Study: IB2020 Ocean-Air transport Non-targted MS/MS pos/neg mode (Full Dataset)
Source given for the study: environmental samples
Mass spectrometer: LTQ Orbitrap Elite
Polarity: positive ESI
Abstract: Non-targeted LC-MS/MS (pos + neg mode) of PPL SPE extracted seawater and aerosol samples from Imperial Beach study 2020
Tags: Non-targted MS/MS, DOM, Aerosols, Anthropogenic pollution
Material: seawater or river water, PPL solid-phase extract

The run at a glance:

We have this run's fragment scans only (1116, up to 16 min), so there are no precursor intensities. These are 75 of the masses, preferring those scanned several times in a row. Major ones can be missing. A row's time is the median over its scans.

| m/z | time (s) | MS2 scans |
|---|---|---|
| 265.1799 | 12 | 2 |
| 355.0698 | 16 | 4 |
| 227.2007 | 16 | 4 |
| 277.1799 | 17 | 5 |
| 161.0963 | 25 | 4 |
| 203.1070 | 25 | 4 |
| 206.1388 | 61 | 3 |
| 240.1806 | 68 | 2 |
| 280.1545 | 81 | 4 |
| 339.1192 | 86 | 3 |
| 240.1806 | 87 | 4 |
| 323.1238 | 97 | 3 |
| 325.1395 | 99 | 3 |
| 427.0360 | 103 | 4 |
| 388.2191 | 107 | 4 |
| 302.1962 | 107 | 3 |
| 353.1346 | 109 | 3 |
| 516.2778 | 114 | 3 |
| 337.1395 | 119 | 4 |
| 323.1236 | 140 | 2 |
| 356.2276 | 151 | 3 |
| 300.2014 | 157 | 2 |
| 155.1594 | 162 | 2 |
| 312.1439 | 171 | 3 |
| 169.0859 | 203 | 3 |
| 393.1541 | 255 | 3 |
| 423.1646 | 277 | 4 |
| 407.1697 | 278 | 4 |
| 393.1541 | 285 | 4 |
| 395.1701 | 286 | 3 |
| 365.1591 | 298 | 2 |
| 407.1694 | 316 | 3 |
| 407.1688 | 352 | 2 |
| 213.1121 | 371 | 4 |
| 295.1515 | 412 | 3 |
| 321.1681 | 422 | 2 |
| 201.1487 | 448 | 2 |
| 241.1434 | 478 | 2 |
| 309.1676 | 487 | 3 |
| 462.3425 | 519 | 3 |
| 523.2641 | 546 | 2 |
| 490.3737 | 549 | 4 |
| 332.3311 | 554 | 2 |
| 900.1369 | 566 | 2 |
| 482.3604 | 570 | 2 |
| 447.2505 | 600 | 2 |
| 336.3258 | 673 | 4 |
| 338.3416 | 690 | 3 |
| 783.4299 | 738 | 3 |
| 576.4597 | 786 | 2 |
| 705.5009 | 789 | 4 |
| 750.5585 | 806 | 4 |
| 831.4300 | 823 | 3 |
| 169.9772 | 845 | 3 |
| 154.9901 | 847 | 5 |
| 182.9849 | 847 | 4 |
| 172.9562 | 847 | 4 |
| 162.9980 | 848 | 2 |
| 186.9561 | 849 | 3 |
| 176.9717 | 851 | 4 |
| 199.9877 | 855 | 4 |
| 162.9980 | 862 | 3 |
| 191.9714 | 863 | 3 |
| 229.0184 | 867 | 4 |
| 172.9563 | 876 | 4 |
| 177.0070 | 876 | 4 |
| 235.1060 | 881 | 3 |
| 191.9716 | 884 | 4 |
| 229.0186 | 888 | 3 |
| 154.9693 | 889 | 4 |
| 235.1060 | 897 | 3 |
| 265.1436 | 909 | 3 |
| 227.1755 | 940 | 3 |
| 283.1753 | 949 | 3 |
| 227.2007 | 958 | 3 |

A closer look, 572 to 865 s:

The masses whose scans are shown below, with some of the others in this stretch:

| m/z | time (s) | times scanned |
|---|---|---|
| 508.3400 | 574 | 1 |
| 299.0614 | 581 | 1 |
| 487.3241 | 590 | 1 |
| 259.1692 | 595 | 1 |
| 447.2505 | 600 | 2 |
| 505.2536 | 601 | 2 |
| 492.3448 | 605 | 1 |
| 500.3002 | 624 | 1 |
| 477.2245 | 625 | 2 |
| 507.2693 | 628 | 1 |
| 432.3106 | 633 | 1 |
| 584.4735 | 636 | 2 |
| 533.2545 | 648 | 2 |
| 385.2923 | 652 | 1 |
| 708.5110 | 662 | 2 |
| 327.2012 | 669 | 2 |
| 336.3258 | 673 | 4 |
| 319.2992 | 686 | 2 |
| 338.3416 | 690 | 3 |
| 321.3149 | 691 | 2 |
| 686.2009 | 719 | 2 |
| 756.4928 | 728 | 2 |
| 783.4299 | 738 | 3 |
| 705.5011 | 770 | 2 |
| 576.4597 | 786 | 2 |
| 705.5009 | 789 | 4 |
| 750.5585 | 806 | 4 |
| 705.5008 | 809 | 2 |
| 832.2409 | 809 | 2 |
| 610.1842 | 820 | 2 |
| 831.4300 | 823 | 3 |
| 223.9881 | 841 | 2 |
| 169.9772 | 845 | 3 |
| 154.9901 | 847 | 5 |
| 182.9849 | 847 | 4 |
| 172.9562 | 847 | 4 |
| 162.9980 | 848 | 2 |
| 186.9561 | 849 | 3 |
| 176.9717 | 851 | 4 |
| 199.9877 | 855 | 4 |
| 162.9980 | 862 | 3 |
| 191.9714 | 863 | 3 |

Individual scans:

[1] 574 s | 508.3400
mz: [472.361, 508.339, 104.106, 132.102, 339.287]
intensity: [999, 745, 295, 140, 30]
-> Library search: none. Formula: undetermined. Mass differences fit HCl to 472.361. Low-mass fragments fit 132.102 C6H14NO2+, 104.106 C5H14NO+. Commonly read as 104.106 (choline), though other structures fit.

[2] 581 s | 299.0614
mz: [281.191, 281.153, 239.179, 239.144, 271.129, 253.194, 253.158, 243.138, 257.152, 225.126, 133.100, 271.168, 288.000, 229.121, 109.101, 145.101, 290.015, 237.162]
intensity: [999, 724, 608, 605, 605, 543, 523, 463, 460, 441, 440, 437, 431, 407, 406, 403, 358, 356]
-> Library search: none. Formula: undetermined.

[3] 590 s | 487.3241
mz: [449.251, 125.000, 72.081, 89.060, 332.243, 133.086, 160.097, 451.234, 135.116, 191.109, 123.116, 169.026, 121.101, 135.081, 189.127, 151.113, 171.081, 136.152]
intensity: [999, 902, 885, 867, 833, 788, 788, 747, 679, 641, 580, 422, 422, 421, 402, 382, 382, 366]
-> Tentative composition C24H48NaO8+. Another ion of the same compound would help confirm this.

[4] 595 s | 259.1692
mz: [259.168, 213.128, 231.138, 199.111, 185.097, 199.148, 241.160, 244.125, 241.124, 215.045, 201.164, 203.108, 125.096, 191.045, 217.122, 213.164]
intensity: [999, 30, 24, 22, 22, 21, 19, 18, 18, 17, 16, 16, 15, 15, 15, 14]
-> Assigned product ions: 199.148 C15H19+, 199.111 C14H15O+. Tentative composition C17H23O2+.

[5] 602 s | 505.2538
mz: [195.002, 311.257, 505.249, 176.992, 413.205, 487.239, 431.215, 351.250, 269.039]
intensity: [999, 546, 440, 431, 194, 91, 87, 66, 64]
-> Fragments: 413.205 C19H35NaO6P+, 311.257 C19H35O3+, 195.002 C3H9NaO6P+, 176.992 C3H7NaO5P+. Lipid LPG 16:1 (C22H43O9P, [M+Na]+); chains and positions are not fixed. (p = 0.99)

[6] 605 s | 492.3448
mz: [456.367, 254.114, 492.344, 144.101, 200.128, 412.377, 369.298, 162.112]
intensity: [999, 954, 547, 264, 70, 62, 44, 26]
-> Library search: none. Formula: undetermined. Mass differences fit HCl to 456.367. Low-mass fragments fit 144.101 C7H14NO2+.

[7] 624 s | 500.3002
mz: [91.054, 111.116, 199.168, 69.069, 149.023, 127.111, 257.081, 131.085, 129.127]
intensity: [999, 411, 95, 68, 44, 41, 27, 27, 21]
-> Peaks explained: 199.168 C12H23O2+, 111.116 C8H15+, 91.054 C7H7+. Likely formula C29H38O6 ([M+NH4]+, ion C29H42NO6+). (p = 0.93) Likely class: Benzene and substituted derivatives.

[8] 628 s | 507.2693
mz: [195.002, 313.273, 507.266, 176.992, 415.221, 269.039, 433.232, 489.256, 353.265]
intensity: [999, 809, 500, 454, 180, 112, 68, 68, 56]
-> Peaks explained: 313.273 C19H37O3+, 195.002 C3H9NaO6P+, 176.992 C3H7NaO5P+. Lipid LPG 16:0 (C22H45O9P, [M+Na]+); chains and positions are not fixed. (p = 0.93)

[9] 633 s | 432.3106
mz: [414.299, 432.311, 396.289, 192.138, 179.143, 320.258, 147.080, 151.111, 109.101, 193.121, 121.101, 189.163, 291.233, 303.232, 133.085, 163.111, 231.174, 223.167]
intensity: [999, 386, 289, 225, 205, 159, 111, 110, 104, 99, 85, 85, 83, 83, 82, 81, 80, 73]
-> Fragments: 414.299 C26H40NO3+, 396.289 C26H38NO2+. The ion is C26H42NO4+. (p = 0.99)

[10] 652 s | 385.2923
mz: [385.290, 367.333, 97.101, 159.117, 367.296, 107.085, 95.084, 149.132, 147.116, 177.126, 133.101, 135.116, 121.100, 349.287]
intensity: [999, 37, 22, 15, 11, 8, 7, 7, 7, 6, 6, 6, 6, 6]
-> Tentative composition C20H42NaO5+. Another ion of the same compound would help confirm this. (p = 0.72)

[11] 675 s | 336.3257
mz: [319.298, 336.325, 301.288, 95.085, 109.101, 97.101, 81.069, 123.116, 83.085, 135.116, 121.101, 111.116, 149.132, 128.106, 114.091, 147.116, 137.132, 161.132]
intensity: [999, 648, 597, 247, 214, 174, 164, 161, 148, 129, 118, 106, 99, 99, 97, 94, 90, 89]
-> Assigned ions: 319.298 C22H39O+, 301.288 C22H37+, 95.085 C7H11+. The ion is C22H42NO+. (p = 0.98)

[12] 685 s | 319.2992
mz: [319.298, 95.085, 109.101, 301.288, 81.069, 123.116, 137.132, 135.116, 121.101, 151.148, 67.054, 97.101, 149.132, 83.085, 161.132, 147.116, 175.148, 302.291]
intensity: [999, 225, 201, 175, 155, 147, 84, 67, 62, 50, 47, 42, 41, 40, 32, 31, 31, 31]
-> Assigned product ions: 301.288 C22H37+, 109.101 C8H13+, 95.085 C7H11+. Likely formula C22H40O2 ([M+H-H2O]+, ion C22H39O+). (p = 0.82) Likely class: Fatty Acyls.

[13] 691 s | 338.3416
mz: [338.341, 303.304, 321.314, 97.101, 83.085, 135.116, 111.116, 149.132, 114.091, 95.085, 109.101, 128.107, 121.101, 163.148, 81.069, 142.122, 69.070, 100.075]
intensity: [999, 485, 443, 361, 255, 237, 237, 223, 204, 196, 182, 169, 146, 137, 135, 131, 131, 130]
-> Neutral losses: H3N (ammonia) to 321.314. FA 22:1 amide, C22H43NO, [M+H]+ (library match). Double-bond position and branching are not determined. Belongs to fatty acid amide.

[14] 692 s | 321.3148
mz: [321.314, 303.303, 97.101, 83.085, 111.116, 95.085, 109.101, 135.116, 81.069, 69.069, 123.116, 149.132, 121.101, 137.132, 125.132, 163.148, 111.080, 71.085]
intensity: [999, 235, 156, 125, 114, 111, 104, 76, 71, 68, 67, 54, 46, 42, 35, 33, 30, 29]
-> Elutes with scan 13, and the two masses fit one molecule, C22H43NO, as [M+H]+ there and [M+H-NH3]+ here. The ion is then C22H41O+.

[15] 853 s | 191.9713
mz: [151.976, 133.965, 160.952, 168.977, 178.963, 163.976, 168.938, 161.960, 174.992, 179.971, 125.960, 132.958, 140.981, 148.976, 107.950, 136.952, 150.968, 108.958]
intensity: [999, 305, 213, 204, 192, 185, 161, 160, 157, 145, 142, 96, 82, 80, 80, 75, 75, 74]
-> Likely inorganic or metal-containing ion. (p = 0.80)

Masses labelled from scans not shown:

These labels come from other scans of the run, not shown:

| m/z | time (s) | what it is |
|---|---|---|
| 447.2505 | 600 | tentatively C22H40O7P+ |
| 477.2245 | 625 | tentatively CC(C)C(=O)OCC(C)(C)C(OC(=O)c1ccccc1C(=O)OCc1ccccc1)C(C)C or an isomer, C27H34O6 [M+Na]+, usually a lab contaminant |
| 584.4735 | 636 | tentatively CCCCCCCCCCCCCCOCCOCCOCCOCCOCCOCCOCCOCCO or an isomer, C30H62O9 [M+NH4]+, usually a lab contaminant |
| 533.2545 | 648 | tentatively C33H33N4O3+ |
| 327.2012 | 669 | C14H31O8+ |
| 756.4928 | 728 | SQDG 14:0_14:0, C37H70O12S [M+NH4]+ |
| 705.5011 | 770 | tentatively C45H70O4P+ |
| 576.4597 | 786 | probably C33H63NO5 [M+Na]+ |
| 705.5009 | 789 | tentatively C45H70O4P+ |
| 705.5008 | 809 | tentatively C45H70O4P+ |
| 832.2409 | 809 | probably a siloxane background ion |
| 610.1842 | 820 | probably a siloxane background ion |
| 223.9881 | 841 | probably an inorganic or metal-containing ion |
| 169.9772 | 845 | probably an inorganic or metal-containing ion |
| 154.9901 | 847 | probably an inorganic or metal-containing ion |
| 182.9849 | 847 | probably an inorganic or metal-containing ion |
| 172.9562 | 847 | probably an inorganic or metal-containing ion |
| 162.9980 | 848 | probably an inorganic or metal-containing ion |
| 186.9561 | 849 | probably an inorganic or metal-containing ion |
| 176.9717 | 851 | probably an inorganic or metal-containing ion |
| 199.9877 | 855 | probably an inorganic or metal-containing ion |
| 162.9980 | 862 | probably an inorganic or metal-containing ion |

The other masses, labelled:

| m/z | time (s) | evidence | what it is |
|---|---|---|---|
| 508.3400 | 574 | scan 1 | unlabelled |
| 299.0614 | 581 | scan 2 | unlabelled |
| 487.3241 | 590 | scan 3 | tentatively C24H48NaO8+ |
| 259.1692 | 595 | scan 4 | tentatively C17H23O2+ |
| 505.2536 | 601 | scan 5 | LPG 16:1, C22H43O9P [M+Na]+ |
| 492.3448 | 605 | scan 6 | unlabelled |
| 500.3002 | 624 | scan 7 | probably C29H38O6 [M+NH4]+ |
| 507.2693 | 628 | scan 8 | LPG 16:0, C22H45O9P [M+Na]+ |
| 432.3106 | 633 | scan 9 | C26H42NO4+ |
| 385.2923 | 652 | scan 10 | tentatively C20H42NaO5+ |
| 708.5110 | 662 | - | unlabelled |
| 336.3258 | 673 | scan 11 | C22H42NO+ |
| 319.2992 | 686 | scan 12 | probably C22H40O2 [M+H-H2O]+ |
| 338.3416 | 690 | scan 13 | putatively FA 22:1 amide, C22H43NO [M+H]+, usually a lab contaminant |
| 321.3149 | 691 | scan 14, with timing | probably [M+H-NH3]+ of the molecule that gives 338.3416 (putatively FA 22:1 amide), usually a lab contaminant |
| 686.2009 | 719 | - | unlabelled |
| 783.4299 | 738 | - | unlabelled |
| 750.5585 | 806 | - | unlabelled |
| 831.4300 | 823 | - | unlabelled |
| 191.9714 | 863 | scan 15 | probably an inorganic or metal-containing ion |

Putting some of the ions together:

- At 690 s, 2 masses probably come from one molecule, putatively FA 22:1 amide (C22H43NO), usually a lab contaminant: 338.3416 [M+H]+ and 321.3149 [M+H-NH3]+.